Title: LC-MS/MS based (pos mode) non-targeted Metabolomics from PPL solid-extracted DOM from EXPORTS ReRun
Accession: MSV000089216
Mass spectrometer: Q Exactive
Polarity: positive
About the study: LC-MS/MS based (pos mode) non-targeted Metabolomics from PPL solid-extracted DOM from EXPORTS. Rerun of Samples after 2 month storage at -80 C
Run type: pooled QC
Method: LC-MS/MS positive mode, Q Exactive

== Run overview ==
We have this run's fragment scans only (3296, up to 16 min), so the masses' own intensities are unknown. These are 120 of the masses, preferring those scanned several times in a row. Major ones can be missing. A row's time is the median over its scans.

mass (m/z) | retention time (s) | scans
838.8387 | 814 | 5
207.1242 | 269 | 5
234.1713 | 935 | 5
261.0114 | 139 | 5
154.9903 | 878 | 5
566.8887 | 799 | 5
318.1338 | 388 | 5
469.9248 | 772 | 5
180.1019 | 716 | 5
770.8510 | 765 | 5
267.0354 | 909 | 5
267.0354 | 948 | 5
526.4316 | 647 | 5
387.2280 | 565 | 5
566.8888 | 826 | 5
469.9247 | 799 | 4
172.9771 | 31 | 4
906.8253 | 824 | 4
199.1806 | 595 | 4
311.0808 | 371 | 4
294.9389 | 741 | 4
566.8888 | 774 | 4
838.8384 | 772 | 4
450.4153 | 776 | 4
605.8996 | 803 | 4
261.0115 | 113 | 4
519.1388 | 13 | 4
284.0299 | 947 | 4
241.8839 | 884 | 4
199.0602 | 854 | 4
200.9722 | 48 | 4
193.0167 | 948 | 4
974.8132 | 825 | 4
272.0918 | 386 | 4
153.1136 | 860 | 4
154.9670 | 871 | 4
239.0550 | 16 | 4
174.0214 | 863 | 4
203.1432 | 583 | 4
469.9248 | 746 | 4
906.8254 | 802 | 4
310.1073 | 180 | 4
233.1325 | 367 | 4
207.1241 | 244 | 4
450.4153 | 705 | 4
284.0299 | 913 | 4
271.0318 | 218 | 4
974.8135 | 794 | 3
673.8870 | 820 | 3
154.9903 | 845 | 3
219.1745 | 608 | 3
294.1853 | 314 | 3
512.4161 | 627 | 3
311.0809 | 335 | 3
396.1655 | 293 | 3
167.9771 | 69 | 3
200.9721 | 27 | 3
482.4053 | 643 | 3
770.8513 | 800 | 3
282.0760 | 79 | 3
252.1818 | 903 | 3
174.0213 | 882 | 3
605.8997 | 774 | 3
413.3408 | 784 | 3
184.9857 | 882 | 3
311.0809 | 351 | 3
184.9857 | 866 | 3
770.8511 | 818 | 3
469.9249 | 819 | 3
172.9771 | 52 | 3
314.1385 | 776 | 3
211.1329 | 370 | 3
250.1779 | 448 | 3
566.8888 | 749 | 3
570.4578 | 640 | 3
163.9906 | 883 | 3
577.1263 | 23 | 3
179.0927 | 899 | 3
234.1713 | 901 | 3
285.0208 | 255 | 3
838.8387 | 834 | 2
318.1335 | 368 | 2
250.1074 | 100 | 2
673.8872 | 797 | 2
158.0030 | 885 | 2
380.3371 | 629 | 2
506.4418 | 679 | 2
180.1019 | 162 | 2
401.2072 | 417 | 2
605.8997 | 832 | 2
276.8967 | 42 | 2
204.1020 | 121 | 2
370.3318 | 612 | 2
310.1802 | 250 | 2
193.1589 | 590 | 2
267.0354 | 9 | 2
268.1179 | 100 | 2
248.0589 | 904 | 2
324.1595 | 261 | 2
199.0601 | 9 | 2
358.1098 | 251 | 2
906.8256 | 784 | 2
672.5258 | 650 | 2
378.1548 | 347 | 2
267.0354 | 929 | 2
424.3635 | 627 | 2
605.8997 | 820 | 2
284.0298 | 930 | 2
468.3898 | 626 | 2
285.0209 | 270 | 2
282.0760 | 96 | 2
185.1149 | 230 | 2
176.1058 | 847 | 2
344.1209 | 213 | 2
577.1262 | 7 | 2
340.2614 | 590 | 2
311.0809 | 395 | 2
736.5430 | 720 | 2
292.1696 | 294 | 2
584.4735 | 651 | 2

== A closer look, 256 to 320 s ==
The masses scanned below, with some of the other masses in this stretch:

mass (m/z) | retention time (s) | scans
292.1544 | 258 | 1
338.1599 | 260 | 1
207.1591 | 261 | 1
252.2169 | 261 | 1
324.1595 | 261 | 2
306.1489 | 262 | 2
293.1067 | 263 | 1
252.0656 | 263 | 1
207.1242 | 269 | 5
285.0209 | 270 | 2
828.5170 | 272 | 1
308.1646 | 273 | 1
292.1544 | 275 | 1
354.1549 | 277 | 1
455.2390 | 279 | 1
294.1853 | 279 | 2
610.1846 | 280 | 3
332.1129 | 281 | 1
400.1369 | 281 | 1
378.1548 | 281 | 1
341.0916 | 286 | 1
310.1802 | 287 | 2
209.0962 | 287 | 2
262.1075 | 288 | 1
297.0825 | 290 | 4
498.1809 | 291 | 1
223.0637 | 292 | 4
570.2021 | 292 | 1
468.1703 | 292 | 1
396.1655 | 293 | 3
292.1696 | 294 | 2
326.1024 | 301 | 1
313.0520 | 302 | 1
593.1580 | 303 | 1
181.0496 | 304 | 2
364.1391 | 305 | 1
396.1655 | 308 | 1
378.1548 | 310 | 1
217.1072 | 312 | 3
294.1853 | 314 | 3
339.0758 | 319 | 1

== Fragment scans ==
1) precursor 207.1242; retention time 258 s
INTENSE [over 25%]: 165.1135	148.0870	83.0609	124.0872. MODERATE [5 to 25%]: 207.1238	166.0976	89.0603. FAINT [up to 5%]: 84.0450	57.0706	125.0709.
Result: The ion is C10H15N4O+.
Peak assignments: 83.0609: C4H7N2+ (loss of C6H8N2O) | 84.0450: C4H6NO+ (loss of C6H9N3) | 124.0872: C6H10N3+ (loss of C4H5NO) | 148.0870: C8H10N3+ (loss of C2H5NO) | 165.1135: C8H13N4+ (loss of C2H2O) | 166.0976: C8H12N3O+ (loss of C2H3N) | 207.1238: C10H15N4O+ (precursor)

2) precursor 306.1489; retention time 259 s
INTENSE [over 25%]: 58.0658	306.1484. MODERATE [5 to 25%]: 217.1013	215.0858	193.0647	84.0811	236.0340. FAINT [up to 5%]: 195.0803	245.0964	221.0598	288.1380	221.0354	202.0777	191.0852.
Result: Tentative composition C20H20NO2+.
Peak assignments: 58.0658: C3H8N+ | 84.0811: C5H10N+ | 193.0647: C14H9O+ (loss of C6H11NO) | 195.0803: C14H11O+ (loss of C6H9NO) | 215.0858: C17H11+ (loss of C3H9NO2) | 217.1013: C17H13+ (loss of C3H7NO2) | 306.1484: C20H20NO2+ (precursor)

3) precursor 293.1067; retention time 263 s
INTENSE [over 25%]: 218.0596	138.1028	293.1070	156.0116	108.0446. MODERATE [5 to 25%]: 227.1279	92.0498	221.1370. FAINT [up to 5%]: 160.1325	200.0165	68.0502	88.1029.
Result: C13H17N4O2S+; most likely C13H16N4O2S as [M+H]+. No structure assigned. Class: Benzene and substituted derivatives.
Peak assignments: 68.0502: C4H6N+ | 92.0498: C6H6N+ | 108.0446: C6H6NO+ (loss of C7H11N3OS) | 138.1028: C7H12N3+ (loss of C6H5NO2S) | 156.0116: C6H6NO2S+ (loss of C7H11N3) | 200.0165: C11H6NOS+ | 293.1070: C13H17N4O2S+ (precursor)
Structure candidates for C13H16N4O2S [M+H]+, most likely first: 4-amino-N-(4,5,6-trimethylpyrimidin-2-yl)benzenesulfonamide, Cc1nc(NS(=O)(=O)c2ccc(N)cc2)nc(C)c1C: 0.18 | CCc1cc(C)nc(NS(=O)(=O)c2ccc(N)cc2)n1: 0.08 | other: 0.74

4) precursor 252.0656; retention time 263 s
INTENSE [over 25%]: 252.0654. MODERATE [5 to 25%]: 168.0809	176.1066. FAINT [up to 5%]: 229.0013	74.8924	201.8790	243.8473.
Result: Tentative composition C15H10NO3+.

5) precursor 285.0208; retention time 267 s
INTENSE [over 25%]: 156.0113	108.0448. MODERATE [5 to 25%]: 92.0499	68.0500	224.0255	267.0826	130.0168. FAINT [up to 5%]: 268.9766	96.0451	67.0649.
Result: [M+H]+ of Sulfachloropyridazine (C10H9ClN4O2S); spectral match. c1cc(Cl)nnc1NS(=O)(=O)c1ccc(N)cc1.
Peak assignments: 68.0500: C4H6N+ | 92.0499: C6H6N+ (*c1ccc(N)cc1) | 108.0448: C6H6NO+ (loss of C4H4ClN3OS) | 130.0168: C4H5ClN3+ (*Nc1ccc(Cl)nn1) | 156.0113: C6H6NO2S+ (*S(=O)(=O)c1ccc(N)cc1)

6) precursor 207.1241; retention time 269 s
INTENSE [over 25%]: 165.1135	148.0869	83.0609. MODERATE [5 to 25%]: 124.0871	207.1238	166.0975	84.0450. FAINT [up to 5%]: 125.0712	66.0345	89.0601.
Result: The ion is C10H15N4O+.
Peak assignments: 83.0609: C4H7N2+ (loss of C6H8N2O) | 84.0450: C4H6NO+ (loss of C6H9N3) | 124.0871: C6H10N3+ (loss of C4H5NO) | 148.0869: C8H10N3+ (loss of C2H5NO) | 165.1135: C8H13N4+ (loss of C2H2O) | 166.0975: C8H12N3O+ (loss of C2H3N) | 207.1238: C10H15N4O+ (precursor)

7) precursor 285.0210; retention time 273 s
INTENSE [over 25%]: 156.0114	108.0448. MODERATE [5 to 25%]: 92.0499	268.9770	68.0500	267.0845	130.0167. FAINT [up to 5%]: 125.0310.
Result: C10H9ClN4O2S, seen as [M+H]+. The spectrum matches Sulfachloropyridazine, Nc1ccc(S(=O)(=O)Nc2ccc(Cl)nn2)cc1 (MSI level 2).
Peak assignments: 68.0500: C4H6N+ | 92.0499: C6H6N+ (*c1ccc(N)cc1) | 108.0448: C6H6NO+ (loss of C4H4ClN3OS) | 130.0167: C4H5ClN3+ (*Nc1ccc(Cl)nn1) | 156.0114: C6H6NO2S+ (*S(=O)(=O)c1ccc(N)cc1)

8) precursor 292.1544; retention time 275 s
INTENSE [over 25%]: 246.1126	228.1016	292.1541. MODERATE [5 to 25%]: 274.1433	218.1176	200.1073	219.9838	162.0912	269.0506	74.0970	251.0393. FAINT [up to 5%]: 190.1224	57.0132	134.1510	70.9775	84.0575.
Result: C16H22NO4+; most likely C16H21NO4 as [M+H]+. No structure assigned.
Peak assignments: 74.0970: C4H12N+ | 162.0912: C10H12NO+ (loss of C6H10O3) | 200.1073: C13H14NO+ (loss of C3H8O3) | 218.1176: C13H16NO2+ (loss of C3H6O2) | 246.1126: C14H16NO3+ (loss of C2H6O) | 292.1541: C16H22NO4+ (precursor)

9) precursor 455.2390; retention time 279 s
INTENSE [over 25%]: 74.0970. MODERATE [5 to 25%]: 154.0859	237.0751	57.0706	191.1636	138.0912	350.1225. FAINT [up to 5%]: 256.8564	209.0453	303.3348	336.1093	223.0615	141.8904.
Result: No formula scored well. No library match.

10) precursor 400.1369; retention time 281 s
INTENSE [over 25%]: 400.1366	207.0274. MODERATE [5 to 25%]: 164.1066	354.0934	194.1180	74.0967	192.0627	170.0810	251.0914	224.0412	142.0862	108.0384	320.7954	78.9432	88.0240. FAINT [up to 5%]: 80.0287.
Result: Tentative composition C19H23NNaO7+. This ion alone may not settle the call.
Peak assignments: 74.0967: C4H12N+ | 142.0862: C7H12NO2+ | 164.1066: C10H14NO+ | 170.0810: C8H12NO3+ | 194.1180: C11H16NO2+ | 207.0274: C8H8NaO5+ (loss of C11H15NO2) | 251.0914: C13H15O5+ (loss of C6H8NNaO2) | 400.1366: C19H23NNaO7+ (precursor)

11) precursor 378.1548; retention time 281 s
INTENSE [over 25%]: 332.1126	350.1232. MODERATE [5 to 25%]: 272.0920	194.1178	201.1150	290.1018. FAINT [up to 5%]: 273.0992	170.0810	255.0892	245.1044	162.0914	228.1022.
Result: Tentative composition C19H24NO7+.
Peak assignments: 194.1178: C11H16NO2+ (loss of C8H8O5) | 272.0920: C15H14NO4+ (loss of C4H10O3) | 332.1126: C17H18NO6+ (loss of C2H6O) | 350.1232: C17H20NO7+ (loss of C2H4)

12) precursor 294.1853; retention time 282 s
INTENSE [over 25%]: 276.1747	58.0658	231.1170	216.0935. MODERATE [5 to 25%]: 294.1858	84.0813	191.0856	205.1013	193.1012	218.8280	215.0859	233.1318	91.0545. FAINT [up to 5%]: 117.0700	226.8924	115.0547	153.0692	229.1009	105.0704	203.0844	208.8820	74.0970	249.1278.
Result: Likely E-10-Hydroxyamitriptyline, CN(C)CCC=C1c2ccccc2CC(O)c2ccccc21 (C20H23NO, [M+H]+).
Peak assignments: 58.0658: C3H8N+ dimethyliminium | 84.0813: C5H10N+ | 91.0545: C7H7+ benzyl/tropylium | 115.0547: C9H7+ (loss of C11H17NO) | 117.0700: C9H9+ (loss of C11H15NO) | 191.0856: C15H11+ (loss of C5H13NO) | 193.1012: C15H13+ (loss of C5H11NO) | 205.1013: C16H13+ (loss of C4H11NO) | 216.0935: C17H12+• | 231.1170: C18H15+ | 276.1747: C20H22N+ (loss of H2O) | 294.1858: C20H24NO+ (precursor)
Structure candidates for C20H23NO [M+H]+, most likely first: E-10-Hydroxyamitriptyline, CN(C)CCC=C1c2ccccc2CC(O)c2ccccc21: 0.73 | CN(C)CCCC1(O)C=c2ccccc2=Cc2ccccc21: 0.04 | CN(C)CCCC1(O)c2ccccc2C=Cc2ccccc21: 0.04 | other: 0.19

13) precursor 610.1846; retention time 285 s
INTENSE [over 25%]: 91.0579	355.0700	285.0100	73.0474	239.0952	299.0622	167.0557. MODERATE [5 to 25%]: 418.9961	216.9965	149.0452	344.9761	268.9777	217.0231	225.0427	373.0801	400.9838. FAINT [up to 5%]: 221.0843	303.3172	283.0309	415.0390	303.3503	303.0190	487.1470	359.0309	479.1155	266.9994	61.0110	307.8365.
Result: Likely siloxane background ion.

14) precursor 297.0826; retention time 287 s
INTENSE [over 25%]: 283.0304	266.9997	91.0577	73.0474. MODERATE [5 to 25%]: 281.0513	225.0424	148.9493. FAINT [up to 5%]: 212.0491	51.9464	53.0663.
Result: Likely iron adduct ion: FeC10H25O4S+.

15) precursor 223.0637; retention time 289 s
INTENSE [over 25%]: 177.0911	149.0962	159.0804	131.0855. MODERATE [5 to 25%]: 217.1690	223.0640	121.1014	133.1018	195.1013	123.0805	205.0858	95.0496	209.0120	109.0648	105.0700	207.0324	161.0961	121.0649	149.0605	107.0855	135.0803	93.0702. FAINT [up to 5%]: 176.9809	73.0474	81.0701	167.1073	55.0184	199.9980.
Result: No formula scored well. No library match.

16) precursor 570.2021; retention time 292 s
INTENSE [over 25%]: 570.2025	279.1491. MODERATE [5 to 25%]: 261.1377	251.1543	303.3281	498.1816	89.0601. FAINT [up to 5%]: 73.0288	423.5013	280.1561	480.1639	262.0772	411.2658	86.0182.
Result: No formula scored well. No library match.

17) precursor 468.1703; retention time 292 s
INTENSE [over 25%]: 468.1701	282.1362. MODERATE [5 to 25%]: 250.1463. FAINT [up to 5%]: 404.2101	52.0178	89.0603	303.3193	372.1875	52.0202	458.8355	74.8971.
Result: No formula scored well. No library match.

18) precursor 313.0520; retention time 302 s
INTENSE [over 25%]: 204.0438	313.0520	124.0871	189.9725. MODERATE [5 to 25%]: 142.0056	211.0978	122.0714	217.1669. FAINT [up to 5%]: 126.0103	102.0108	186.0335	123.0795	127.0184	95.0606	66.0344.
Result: The ion is C12H14ClN4O2S+.

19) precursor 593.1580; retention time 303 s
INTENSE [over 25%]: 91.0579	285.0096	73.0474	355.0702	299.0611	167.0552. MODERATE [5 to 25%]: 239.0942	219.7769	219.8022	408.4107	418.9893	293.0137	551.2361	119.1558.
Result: Likely siloxane background ion.

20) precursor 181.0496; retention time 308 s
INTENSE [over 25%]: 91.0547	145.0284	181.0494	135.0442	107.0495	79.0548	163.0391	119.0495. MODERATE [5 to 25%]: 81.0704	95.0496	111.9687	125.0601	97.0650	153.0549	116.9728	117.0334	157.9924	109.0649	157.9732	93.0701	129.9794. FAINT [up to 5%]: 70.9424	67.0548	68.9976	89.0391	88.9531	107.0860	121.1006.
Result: The ion is C9H9O4+.
Peak assignments: 67.0548: C5H7+ (loss of C4H2O4) | 68.9976: C3HO2+ (loss of C6H8O2) | 79.0548: C6H7+ (loss of C3H2O4) | 81.0704: C6H9+ (loss of C3O4) | 89.0391: C7H5+ (loss of C2H4O4) | 91.0547: C7H7+ (loss of C2H2O4) | 93.0701: C7H9+ (loss of C2O4) | 95.0496: C6H7O+ (loss of C3H2O3) | 97.0650: C6H9O+ (loss of C3O3) | 107.0495: C7H7O+ (loss of C2H2O3) | 109.0649: C7H9O+ (loss of C2O3) | 117.0334: C8H5O+ (loss of CH2O2 + H2O) | 119.0495: C8H7O+ (loss of CH2O3) | 125.0601: C7H9O2+ (loss of C2O2) | 135.0442: C8H7O2+ (loss of CH2O2) | 145.0284: C9H5O2+ (loss of 2 H2O) | 153.0549: C8H9O3+ (loss of CO) | 163.0391: C9H7O3+ (loss of H2O) | 181.0494: C9H9O4+ (precursor)

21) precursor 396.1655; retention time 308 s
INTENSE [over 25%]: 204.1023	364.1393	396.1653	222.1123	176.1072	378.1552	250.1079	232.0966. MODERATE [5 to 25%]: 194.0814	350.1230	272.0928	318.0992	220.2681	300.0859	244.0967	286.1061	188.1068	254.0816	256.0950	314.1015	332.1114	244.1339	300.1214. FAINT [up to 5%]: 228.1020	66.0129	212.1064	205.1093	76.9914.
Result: The ion is C19H26NO8+. This scan alone may not settle the call.
Peak assignments: 176.1072: C11H14NO+ | 188.1068: C12H14NO+ | 194.0814: C10H12NO3+ | 204.1023: C12H14NO2+ (loss of C7H12O6) | 222.1123: C12H16NO3+ (loss of C7H10O5) | 228.1020: C14H14NO2+ (loss of C5H12O6) | 232.0966: C13H14NO3+ (loss of C6H12O5) | 244.0967: C14H14NO3+ (loss of C5H12O5) | 244.1339: C15H18NO2+ (loss of C4H8O6) | 250.1079: C13H16NO4+ (loss of C6H10O4) | 286.1061: C13H18O7+• | 300.0859: C13H16O8+• | 318.0992: C16H16NO6+ | 364.1393: C18H22NO7+ (loss of CH4O) | 378.1552: C19H24NO7+ (loss of H2O) | 396.1653: C19H26NO8+ (precursor)

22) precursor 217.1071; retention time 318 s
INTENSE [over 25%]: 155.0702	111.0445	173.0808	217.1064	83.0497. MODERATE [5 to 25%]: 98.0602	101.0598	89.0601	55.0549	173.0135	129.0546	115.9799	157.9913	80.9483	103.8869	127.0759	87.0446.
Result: [M+H]+ of C10H16O5; best candidate, uncertain: Lactone G (AA-DEG), O=C1CCCCC(=O)OCCOCCO1.
Peak assignments: 55.0549: C4H7+ (loss of C6H10O5) | 83.0497: C5H7O+ (loss of C5H10O4) | 87.0446: C4H7O2+ (loss of C6H10O3) | 89.0601: C4H9O2+ (loss of C6H8O3) | 101.0598: C5H9O2+ (loss of C5H8O3) | 111.0445: C6H7O2+ (loss of C4H10O3) | 127.0759: C7H11O2+ (loss of C3H6O3) | 129.0546: C6H9O3+ (loss of C4H8O2) | 155.0702: C8H11O3+ (loss of C2H6O2) | 173.0808: C8H13O4+ (loss of C2H4O) | 217.1064: C10H17O5+ (precursor)
Structure candidates for C10H16O5 [M+H]+, most likely first: Lactone G (AA-DEG), O=C1CCCCC(=O)OCCOCCO1: 0.51 | other: 0.49

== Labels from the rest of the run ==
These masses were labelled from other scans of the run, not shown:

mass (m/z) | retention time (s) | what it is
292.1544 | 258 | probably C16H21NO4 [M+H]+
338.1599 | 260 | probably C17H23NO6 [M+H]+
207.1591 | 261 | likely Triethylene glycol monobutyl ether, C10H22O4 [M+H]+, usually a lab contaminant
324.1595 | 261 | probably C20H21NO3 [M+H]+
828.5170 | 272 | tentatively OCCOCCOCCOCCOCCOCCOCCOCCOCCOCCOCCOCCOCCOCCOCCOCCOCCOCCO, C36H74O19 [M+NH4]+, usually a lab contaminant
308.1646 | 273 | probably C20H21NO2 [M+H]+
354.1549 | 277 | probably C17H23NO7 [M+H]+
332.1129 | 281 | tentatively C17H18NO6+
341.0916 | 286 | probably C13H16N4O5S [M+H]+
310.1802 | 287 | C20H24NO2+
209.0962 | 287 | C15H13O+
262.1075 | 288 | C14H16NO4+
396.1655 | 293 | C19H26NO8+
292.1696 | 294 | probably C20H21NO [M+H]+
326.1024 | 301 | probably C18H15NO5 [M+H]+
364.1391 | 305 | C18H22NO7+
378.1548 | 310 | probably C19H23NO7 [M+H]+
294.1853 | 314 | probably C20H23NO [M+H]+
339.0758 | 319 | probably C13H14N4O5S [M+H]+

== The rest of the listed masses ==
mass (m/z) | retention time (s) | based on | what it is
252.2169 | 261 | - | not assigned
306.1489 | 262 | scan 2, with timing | probably [M+H-H2O]+ of the molecule that gives 324.1595 (C20H21NO3)
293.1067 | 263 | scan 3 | probably C13H16N4O2S [M+H]+
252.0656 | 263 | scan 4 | tentatively C15H10NO3+
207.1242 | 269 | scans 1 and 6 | C10H15N4O+
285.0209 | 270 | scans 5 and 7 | putatively Sulfachloropyridazine, C10H9ClN4O2S [M+H]+, often an added standard
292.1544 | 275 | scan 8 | probably C16H21NO4 [M+H]+
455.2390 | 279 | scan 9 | not assigned
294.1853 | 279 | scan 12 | likely E-10-Hydroxyamitriptyline, C20H23NO [M+H]+
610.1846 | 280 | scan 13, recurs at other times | probably a siloxane background ion (perhaps background, or a peak's tail)
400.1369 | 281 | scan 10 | tentatively C19H23NNaO7+
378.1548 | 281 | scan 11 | tentatively C19H24NO7+
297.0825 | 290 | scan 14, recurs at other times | probably an iron adduct ion (perhaps background, or a peak's tail)
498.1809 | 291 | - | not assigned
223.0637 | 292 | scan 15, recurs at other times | not assigned (perhaps background, or a peak's tail)
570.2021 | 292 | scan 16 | not assigned
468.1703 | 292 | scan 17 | not assigned
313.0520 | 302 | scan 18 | probably C12H14ClN4O2S+
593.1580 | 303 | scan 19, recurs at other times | probably a siloxane background ion (perhaps background, or a peak's tail)
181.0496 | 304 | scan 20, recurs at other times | C9H9O4+ (perhaps background, or a peak's tail)
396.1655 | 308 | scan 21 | probably C19H26NO8+
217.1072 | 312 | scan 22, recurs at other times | tentatively Lactone G (AA-DEG), C10H16O5 [M+H]+, usually a lab contaminant (perhaps background, or a peak's tail)

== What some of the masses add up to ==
- At 261 s, 2 masses probably come from one molecule, C20H21NO3: 324.1595 [M+H]+ and 306.1489 [M+H-H2O]+.